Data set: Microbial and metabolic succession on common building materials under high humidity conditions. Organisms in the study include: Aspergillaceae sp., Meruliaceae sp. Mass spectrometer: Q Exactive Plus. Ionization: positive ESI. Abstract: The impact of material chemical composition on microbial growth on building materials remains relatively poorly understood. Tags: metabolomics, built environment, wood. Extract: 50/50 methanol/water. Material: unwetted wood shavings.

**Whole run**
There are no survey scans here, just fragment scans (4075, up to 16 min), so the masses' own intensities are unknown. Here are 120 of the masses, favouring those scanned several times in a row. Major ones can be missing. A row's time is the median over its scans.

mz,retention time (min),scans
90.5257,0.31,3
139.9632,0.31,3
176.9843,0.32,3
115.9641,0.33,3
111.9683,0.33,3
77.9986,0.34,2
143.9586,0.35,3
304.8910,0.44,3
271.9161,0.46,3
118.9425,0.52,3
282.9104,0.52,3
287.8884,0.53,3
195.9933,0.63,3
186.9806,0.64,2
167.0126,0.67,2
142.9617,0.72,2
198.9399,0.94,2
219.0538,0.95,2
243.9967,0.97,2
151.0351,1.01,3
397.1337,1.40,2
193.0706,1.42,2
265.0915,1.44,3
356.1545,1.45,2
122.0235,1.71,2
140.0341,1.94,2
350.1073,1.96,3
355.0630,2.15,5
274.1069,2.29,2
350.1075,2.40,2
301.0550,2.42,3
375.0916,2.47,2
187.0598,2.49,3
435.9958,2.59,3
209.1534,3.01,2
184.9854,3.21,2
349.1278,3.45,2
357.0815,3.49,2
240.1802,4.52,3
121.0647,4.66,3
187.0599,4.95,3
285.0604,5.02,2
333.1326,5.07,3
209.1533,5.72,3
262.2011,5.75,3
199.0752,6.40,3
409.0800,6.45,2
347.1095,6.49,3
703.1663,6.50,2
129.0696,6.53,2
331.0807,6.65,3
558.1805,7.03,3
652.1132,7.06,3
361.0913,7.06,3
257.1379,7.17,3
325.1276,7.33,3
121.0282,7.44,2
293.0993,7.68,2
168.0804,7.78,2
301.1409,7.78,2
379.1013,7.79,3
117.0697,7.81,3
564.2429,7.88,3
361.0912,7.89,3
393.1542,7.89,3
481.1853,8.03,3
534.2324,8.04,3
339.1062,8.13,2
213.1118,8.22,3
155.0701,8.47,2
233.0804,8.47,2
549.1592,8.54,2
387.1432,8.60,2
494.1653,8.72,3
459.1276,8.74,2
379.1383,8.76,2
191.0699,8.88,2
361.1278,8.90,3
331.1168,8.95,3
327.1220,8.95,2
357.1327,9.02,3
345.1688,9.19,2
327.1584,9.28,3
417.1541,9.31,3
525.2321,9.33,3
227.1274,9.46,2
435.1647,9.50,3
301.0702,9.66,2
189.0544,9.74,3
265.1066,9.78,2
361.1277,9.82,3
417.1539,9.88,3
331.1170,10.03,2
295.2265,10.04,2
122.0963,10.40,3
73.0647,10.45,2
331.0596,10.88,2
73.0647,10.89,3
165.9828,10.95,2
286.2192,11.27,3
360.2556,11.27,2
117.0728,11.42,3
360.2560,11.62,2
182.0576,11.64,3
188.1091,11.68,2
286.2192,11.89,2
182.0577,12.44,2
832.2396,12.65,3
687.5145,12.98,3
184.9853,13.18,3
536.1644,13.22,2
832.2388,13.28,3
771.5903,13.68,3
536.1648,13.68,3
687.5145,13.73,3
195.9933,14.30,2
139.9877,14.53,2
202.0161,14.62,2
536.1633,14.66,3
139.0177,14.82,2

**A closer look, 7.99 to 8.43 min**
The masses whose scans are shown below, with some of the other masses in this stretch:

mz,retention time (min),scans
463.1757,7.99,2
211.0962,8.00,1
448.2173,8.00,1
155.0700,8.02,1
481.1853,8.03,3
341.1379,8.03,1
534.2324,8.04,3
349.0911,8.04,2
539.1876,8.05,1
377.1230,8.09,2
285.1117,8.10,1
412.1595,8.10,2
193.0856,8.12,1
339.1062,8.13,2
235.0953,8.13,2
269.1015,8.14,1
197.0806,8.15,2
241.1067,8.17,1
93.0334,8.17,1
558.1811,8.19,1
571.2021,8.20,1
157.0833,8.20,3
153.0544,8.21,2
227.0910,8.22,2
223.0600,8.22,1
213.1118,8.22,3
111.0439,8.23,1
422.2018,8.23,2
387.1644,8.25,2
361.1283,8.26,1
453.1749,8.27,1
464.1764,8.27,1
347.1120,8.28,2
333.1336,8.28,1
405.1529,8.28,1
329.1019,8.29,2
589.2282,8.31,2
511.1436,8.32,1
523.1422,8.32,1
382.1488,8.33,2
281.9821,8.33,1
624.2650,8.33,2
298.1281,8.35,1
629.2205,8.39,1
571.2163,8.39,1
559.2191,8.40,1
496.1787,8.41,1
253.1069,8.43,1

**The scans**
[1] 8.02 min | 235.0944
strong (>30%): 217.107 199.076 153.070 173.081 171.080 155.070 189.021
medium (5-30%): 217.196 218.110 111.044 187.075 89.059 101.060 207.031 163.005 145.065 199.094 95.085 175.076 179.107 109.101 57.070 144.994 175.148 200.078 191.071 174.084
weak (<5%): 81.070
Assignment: Best ion formula, uncertain: C11H16NaO4+. Another ion of the same compound would help confirm this.

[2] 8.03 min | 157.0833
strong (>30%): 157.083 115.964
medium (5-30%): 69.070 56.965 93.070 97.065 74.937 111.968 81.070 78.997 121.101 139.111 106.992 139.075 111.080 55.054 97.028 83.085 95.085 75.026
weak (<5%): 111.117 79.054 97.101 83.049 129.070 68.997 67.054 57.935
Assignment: Ion formula C6H14NaO3+; adduct and structure open. Another ion of the same compound would help confirm this.

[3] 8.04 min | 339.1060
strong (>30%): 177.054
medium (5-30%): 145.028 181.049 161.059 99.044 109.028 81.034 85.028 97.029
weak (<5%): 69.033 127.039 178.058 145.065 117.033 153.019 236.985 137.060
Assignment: Ion formula C16H19O8+; adduct and structure open. Estimated probability 0.98.
Peak formulas, by exact mass: 81.034 C5H5O+; 85.028 C4H5O2+; 97.029 C5H5O2+; 99.044 C5H7O2+; 109.028 C6H5O2+; 145.028 C9H5O2+ (C7H14O6 lost); 161.059 C10H9O2+ (C6H10O6 lost); 177.054 C10H9O3+ (C6H10O5 lost); 181.049 C9H9O4+ (C7H10O4 lost)

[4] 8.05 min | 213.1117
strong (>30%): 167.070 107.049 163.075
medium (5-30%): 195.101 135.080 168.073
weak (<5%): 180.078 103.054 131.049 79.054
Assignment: Ion formula C11H17O4+; adduct and structure open. Estimated probability 1.00. Likely class: Phenols.
Peak formulas, by exact mass: 107.049 C7H7O+ (C4H10O3 lost); 135.080 C9H11O+ (C2H6O3 lost); 163.075 C10H11O2+; 167.070 C9H11O3+ (C2H6O lost); 195.101 C11H15O3+ (H2O lost)

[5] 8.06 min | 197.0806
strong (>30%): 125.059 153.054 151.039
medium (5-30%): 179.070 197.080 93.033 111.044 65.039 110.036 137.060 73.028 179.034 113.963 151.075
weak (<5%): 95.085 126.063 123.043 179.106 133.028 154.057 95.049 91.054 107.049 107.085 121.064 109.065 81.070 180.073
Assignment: Ion formula C10H13O4+; adduct and structure open. Estimated probability 1.00.
Peak formulas, by exact mass: 65.039 C5H5+ (C5H8O4 lost); 73.028 C3H5O2+ (C7H8O2 lost); 93.033 C6H5O+ (C4H8O3 lost); 95.085 C7H11+ (C3H2O4 lost); 110.036 C6H6O2+•; 111.044 C6H7O2+ (C4H6O2 lost); 123.043 C7H7O2+ (C3H6O2 lost); 125.059 C7H9O2+ (C3H4O2 lost); 137.060 C8H9O2+ (C2H4O2 lost); 151.039 C8H7O3+ (C2H6O lost); 151.075 C9H11O2+ (CH2O2 lost); 153.054 C8H9O3+ (C2H4O lost); 179.070 C10H11O3+ (H2O lost); 197.080 C10H13O4+ (precursor)

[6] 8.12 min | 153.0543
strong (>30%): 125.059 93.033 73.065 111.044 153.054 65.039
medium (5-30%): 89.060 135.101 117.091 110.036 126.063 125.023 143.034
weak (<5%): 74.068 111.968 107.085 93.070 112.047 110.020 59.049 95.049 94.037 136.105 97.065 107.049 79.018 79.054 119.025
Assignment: Tentative: Vanillin (C8H8O3, [M+H]+), COc1cc(C=O)ccc1O, or a close isomer. The spectrum does not separate it from 3-Methylsalicylic acid (Cc1cccc(C(=O)O)c1O).
Peak formulas, by exact mass: 65.039 C5H5+ (C3H4O3 lost); 93.033 C6H5O+ (C2H4O2 lost); 111.044 C6H7O2+ (C2H2O lost); 125.059 C7H9O2+ (CO lost); 153.054 C8H9O3+ (precursor)

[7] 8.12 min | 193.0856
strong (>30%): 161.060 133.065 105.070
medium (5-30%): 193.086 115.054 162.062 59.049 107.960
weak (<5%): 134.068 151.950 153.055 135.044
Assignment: Ion formula C11H13O3+; adduct and structure open. Estimated probability 1.00. Likely class: Phenols.
Peak formulas, by exact mass: 59.049 C3H7O+ (C8H6O2 lost); 105.070 C8H9+ (C3H4O3 lost); 115.054 C9H7+ (C2H6O3 lost); 133.065 C9H9O+ (C2H4O2 lost); 161.060 C10H9O2+ (CH4O lost); 193.086 C11H13O3+ (precursor)

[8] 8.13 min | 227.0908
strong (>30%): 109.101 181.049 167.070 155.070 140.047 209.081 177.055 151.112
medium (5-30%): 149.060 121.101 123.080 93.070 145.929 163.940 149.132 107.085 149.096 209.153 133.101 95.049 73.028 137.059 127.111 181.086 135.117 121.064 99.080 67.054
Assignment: C11H15O5+; most likely C11H14O5 as [M+H]+. No structure assigned. Estimated probability 0.95. Likely class: Organooxygen compounds.
Ranked candidates for C11H14O5 [M+H]+: COc1cc(C(=O)CCO)cc(OC)c1O 19%; other 81%
Peak formulas, by exact mass: 67.054 C5H7+ (C6H8O5 lost); 73.028 C3H5O2+ (C8H10O3 lost); 93.070 C7H9+ (C4H6O5 lost); 95.049 C6H7O+ (C5H8O4 lost); 99.080 C6H11O+ (C5H4O4 lost); 107.085 C8H11+ (C3H4O5 lost); 109.101 C8H13+ (C3H2O5 lost); 121.064 C8H9O+ (C3H6O4 lost); 121.101 C9H13+ (C2H2O5 lost); 123.080 C8H11O+ (C3H4O4 lost); 127.111 C8H15O+ (C3O4 lost); 137.059 C8H9O2+ (C3H6O3 lost); 140.047 C7H8O3+•; 149.060 C9H9O2+ (C2H6O3 lost); 149.096 C10H13O+ (CH2O4 lost); 155.070 C8H11O3+ (C3H4O2 lost); 167.070 C9H11O3+ (C2H4O2 lost); 177.055 C10H9O3+; 181.049 C9H9O4+ (C2H6O lost); 181.086 C10H13O3+ (CH2O2 lost); 209.081 C11H13O4+ (H2O lost)

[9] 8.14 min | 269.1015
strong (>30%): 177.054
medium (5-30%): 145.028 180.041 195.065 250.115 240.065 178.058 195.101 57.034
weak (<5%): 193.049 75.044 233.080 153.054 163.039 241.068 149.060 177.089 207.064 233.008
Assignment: C13H17O6+; most likely C13H16O6 as [M+H]+. No structure assigned. Estimated probability 0.96.
Ranked candidates for C13H16O6 [M+H]+: COc1cc(C=CC(=O)O)ccc1OCC(O)CO 14%; other 86%
Peak formulas, by exact mass: 57.034 C3H5O+; 145.028 C9H5O2+; 177.054 C10H9O3+ (C3H8O3 lost); 180.041 C9H8O4+•; 193.049 C10H9O4+ (C3H8O2 lost); 195.065 C10H11O4+ (C3H6O2 lost); 195.101 C11H15O3+ (C2H2O3 lost)

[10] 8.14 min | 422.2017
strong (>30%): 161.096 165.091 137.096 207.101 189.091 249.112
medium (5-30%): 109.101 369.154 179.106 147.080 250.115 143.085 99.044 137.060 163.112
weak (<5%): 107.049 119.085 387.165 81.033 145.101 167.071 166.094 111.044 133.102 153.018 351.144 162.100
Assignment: C18H32NO10+; most likely C18H28O10 as [M+NH4]+. No structure assigned. Estimated probability 0.95.
Ranked candidates for C18H28O10 [M+NH4]+: CC(=CC=CCC(C)C(O)CC(=O)O)C(=O)OC1OC(CO)C(O)C(O)C1O 6%; CC(=CC=CCC(C)C(CC(=O)O)OC1OC(CO)C(O)C(O)C1O)C(=O)O 4%; other 90%
Peak formulas, by exact mass: 99.044 C5H7O2+; 109.101 C8H13+; 137.060 C8H9O2+; 137.096 C9H13O+; 143.085 C11H11+; 147.080 C10H11O+; 161.096 C11H13O+; 163.112 C11H15O+; 165.091 C10H13O2+; 179.106 C11H15O2+; 189.091 C12H13O2+; 207.101 C12H15O3+; 369.154 C18H25O8+ (2 H2O + NH3 lost)

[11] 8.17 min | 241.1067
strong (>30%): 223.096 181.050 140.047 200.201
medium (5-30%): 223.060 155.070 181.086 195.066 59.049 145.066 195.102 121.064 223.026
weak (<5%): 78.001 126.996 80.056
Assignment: Ion formula C12H17O5+; adduct and structure open. Estimated probability 0.94.
Peak formulas, by exact mass: 59.049 C3H7O+ (C9H10O4 lost); 121.064 C8H9O+ (C4H8O4 lost); 140.047 C7H8O3+•; 155.070 C8H11O3+ (C4H6O2 lost); 181.050 C9H9O4+ (C3H8O lost); 181.086 C10H13O3+ (C2H4O2 lost); 195.066 C10H11O4+ (C2H6O lost); 195.102 C11H15O3+ (CH2O2 lost); 223.096 C12H15O4+ (H2O lost)

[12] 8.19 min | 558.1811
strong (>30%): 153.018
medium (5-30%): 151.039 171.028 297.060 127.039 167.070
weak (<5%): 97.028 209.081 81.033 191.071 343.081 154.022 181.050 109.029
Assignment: Tentatively GG-DMC, COc1cc(C2OC3C(OC2CO)OC(COC(=O)c2cc(O)c(O)c(O)c2)C(O)C3O)cc(OC)c1O or a related isomer (C24H28O14, [M+NH4]+). Estimated probability 0.68.
Ranked candidates for C24H28O14 [M+NH4]+: GG-DMC, COc1cc(C2OC3C(OC2CO)OC(COC(=O)c2cc(O)c(O)c(O)c2)C(O)C3O)cc(OC)c1O 40%; other 60%
Peak formulas, by exact mass: 81.033 C5H5O+; 97.028 C5H5O2+; 127.039 C6H7O3+; 151.039 C8H7O3+; 153.018 C7H5O4+; 167.070 C9H11O3+; 171.028 C7H7O5+; 209.081 C11H13O4+; 297.060 C13H13O8+

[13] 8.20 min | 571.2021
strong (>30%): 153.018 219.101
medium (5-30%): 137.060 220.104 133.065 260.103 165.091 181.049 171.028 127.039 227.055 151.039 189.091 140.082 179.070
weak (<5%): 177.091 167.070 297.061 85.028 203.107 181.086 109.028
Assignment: Ion formula C26H35O14+; adduct and structure open. Estimated probability 0.99.
Peak formulas, by exact mass: 127.039 C6H7O3+; 133.065 C9H9O+; 137.060 C8H9O2+; 151.039 C8H7O3+; 153.018 C7H5O4+; 165.091 C10H13O2+; 171.028 C7H7O5+; 177.091 C11H13O2+; 179.070 C10H11O3+; 181.049 C9H9O4+; 189.091 C12H13O2+; 219.101 C13H15O3+; 227.055 C10H11O6+

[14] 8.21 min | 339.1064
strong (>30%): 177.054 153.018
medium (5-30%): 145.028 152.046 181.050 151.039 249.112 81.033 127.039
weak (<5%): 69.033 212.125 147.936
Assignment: Ion formula C16H19O8+; adduct and structure open. Estimated probability 1.00.
Peak formulas, by exact mass: 69.033 C4H5O+; 81.033 C5H5O+; 127.039 C6H7O3+; 145.028 C9H5O2+ (C7H14O6 lost); 151.039 C8H7O3+ (C8H12O5 lost); 152.046 C8H8O3+•; 153.018 C7H5O4+ (C9H14O4 lost); 177.054 C10H9O3+ (C6H10O5 lost); 181.050 C9H9O4+ (C7H10O4 lost); 249.112 C14H17O4+ (C2H2O4 lost)

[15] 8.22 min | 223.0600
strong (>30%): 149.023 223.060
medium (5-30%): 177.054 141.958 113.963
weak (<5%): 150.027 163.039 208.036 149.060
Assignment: Ion formula C11H11O5+; adduct and structure open. Estimated probability 1.00.
Peak formulas, by exact mass: 149.023 C8H5O3+ (C3H6O2 lost); 163.039 C9H7O3+ (C2H4O2 lost); 177.054 C10H9O3+ (CH2O2 lost); 223.060 C11H11O5+ (precursor)

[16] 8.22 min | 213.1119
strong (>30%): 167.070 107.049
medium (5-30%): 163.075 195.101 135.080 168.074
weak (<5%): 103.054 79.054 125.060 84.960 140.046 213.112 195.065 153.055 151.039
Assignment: Ion formula C11H17O4+; adduct and structure open. Estimated probability 1.00. Likely class: Phenols.
Peak formulas, by exact mass: 107.049 C7H7O+ (C4H10O3 lost); 135.080 C9H11O+ (C2H6O3 lost); 163.075 C10H11O2+; 167.070 C9H11O3+ (C2H6O lost); 195.101 C11H15O3+ (H2O lost); 213.112 C11H17O4+ (precursor)

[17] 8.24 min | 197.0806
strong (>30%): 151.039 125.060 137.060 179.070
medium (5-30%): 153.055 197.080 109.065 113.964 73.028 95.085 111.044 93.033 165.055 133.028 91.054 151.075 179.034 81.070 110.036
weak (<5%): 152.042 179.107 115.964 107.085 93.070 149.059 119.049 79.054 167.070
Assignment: Ion formula C10H13O4+; adduct and structure open. Estimated probability 1.00.
Peak formulas, by exact mass: 73.028 C3H5O2+ (C7H8O2 lost); 81.070 C6H9+ (C4H4O4 lost); 91.054 C7H7+ (C3H6O4 lost); 93.033 C6H5O+ (C4H8O3 lost); 95.085 C7H11+ (C3H2O4 lost); 109.065 C7H9O+ (C3H4O3 lost); 111.044 C6H7O2+ (C4H6O2 lost); 125.060 C7H9O2+ (C3H4O2 lost); 133.028 C8H5O2+; 137.060 C8H9O2+ (C2H4O2 lost); 151.039 C8H7O3+ (C2H6O lost); 151.075 C9H11O2+ (CH2O2 lost); 153.055 C8H9O3+ (C2H4O lost); 165.055 C9H9O3+ (CH4O lost); 179.070 C10H11O3+ (H2O lost); 197.080 C10H13O4+ (precursor)

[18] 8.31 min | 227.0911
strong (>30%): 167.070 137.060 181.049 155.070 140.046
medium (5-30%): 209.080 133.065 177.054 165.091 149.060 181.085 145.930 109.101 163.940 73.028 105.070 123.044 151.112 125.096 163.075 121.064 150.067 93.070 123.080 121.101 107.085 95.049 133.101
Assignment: Ion formula C11H15O5+; adduct and structure open. Estimated probability 1.00. Likely class: Organooxygen compounds.
Peak formulas, by exact mass: 73.028 C3H5O2+ (C8H10O3 lost); 93.070 C7H9+ (C4H6O5 lost); 95.049 C6H7O+ (C5H8O4 lost); 105.070 C8H9+ (C3H6O5 lost); 107.085 C8H11+ (C3H4O5 lost); 109.101 C8H13+ (C3H2O5 lost); 121.064 C8H9O+ (C3H6O4 lost); 121.101 C9H13+ (C2H2O5 lost); 123.044 C7H7O2+ (C4H8O3 lost); 123.080 C8H11O+ (C3H4O4 lost); 125.096 C8H13O+ (C3H2O4 lost); 133.065 C9H9O+ (C2H6O4 lost); 137.060 C8H9O2+ (C3H6O3 lost); 140.046 C7H8O3+•; 149.060 C9H9O2+ (C2H6O3 lost); 155.070 C8H11O3+ (C3H4O2 lost); 163.075 C10H11O2+ (CH2O2 + H2O lost); 165.091 C10H13O2+ (CH2O3 lost); 167.070 C9H11O3+ (C2H4O2 lost); 177.054 C10H9O3+; 181.049 C9H9O4+ (C2H6O lost); 181.085 C10H13O3+ (CH2O2 lost); 209.080 C11H13O4+ (H2O lost)

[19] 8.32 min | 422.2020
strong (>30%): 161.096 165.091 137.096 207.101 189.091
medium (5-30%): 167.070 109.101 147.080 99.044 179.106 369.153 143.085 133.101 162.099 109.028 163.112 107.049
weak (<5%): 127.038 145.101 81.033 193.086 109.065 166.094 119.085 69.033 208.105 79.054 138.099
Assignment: C18H32NO10+; most likely C18H28O10 as [M+NH4]+. No structure assigned. Estimated probability 0.96.
Ranked candidates for C18H28O10 [M+NH4]+: CC(=CC=CCC(C)C(O)CC(=O)O)C(=O)OC1OC(CO)C(O)C(O)C1O 6%; CC(=CC=CCC(C)C(CC(=O)O)OC1OC(CO)C(O)C(O)C1O)C(=O)O 4%; other 90%
Peak formulas, by exact mass: 81.033 C5H5O+; 99.044 C5H7O2+; 107.049 C7H7O+; 109.028 C6H5O2+; 109.101 C8H13+; 127.038 C6H7O3+; 133.101 C10H13+; 137.096 C9H13O+; 143.085 C11H11+; 145.101 C11H13+; 147.080 C10H11O+; 161.096 C11H13O+; 163.112 C11H15O+; 165.091 C10H13O2+; 167.070 C9H11O3+; 179.106 C11H15O2+; 189.091 C12H13O2+; 193.086 C11H13O3+; 207.101 C12H15O3+; 369.153 C18H25O8+ (2 H2O + NH3 lost)

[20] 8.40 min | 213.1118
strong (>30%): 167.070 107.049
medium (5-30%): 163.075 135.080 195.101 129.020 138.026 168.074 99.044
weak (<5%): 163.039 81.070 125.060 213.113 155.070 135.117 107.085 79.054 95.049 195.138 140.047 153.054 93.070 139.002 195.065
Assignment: Ion formula C11H17O4+; adduct and structure open. Estimated probability 1.00. Likely class: Phenols.
Peak formulas, by exact mass: 99.044 C5H7O2+ (C6H10O2 lost); 107.049 C7H7O+ (C4H10O3 lost); 135.080 C9H11O+ (C2H6O3 lost); 163.075 C10H11O2+; 167.070 C9H11O3+ (C2H6O lost); 195.101 C11H15O3+ (H2O lost); 213.113 C11H17O4+ (precursor)

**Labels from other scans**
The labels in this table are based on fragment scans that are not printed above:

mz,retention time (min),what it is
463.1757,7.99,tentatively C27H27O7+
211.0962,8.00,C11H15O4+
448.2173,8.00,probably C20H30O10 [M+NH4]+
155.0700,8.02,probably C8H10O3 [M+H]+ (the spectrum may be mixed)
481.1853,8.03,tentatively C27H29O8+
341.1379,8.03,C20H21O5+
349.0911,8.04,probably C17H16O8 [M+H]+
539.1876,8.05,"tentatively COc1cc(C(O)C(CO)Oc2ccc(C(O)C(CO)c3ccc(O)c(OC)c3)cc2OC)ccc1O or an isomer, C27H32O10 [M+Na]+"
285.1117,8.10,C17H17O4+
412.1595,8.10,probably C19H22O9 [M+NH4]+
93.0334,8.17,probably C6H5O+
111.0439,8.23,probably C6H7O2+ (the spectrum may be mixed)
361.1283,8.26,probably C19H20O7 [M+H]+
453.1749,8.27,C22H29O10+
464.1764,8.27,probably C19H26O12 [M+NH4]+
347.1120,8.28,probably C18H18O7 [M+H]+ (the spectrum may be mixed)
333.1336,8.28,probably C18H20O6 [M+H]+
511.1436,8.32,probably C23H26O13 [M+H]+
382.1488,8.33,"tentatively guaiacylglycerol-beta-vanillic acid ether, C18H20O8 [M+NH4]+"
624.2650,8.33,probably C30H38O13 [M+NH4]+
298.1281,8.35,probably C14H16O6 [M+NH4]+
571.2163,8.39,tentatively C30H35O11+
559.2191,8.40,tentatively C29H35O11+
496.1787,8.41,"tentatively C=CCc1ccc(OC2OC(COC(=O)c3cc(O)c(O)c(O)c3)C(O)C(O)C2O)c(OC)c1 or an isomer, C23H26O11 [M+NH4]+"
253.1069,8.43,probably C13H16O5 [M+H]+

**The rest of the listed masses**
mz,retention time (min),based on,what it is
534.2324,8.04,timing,probably [M+NH4]+ of the molecule that gives 539.1876 (C27H32O10)
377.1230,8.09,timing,probably [M+H-H2O]+ of the molecule that gives 412.1595 (C19H22O9)
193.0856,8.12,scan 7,C11H13O3+
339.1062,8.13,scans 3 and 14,C16H19O8+
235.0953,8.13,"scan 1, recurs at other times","tentatively C11H16NaO4+ (perhaps background, or a peak's tail)"
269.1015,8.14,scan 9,probably C13H16O6 [M+H]+
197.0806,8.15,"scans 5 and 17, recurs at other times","C10H13O4+ (perhaps background, or a peak's tail)"
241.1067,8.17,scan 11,C12H17O5+
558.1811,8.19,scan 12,"tentatively GG-DMC or an isomer, C24H28O14 [M+NH4]+"
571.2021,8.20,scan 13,C26H35O14+
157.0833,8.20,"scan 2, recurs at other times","probably C6H14NaO3+ (perhaps background, or a peak's tail)"
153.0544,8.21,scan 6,"tentatively Vanillin or an isomer, C8H8O3 [M+H]+"
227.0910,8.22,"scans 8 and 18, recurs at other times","probably C11H14O5 [M+H]+ (perhaps background, or a peak's tail)"
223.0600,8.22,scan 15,C11H11O5+
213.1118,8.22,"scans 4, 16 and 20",C11H17O4+
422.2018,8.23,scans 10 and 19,probably C18H28O10 [M+NH4]+
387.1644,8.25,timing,probably [M+H-H2O]+ of the molecule that gives 422.2018 (C18H28O10)
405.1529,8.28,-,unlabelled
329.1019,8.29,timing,probably [M+H-2H2O]+ of the molecule that gives 382.1488 (tentatively guaiacylglycerol-beta-vanillic acid ether)
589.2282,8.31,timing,probably [M+H-H2O]+ of the molecule that gives 624.2650 (C30H38O13)
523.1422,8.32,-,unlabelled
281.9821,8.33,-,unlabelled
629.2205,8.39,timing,probably [M+Na]+ of the molecule that gives 624.2650 (C30H38O13)

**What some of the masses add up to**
- At 8.05 min, 2 masses probably come from one molecule, tentatively COc1cc(C(O)C(CO)Oc2ccc(C(O)C(CO)c3ccc(O)c(OC)c3)cc2OC)ccc1O or an isomer (C27H32O10): 539.1876 [M+Na]+ and 534.2324 [M+NH4]+.
- At 8.10 min, 2 masses probably come from one molecule, C19H22O9: 412.1595 [M+NH4]+ and 377.1230 [M+H-H2O]+.
- At 8.23 min, 2 masses probably come from one molecule, C18H28O10: 422.2018 [M+NH4]+ and 387.1644 [M+H-H2O]+.
- At 8.33 min, 2 masses probably come from one molecule, tentatively guaiacylglycerol-beta-vanillic acid ether (C18H20O8): 382.1488 [M+NH4]+ and 329.1019 [M+H-2H2O]+.
- At 8.33 min, 3 masses probably come from one molecule, C30H38O13: 624.2650 [M+NH4]+, 629.2205 [M+Na]+ and 589.2282 [M+H-H2O]+.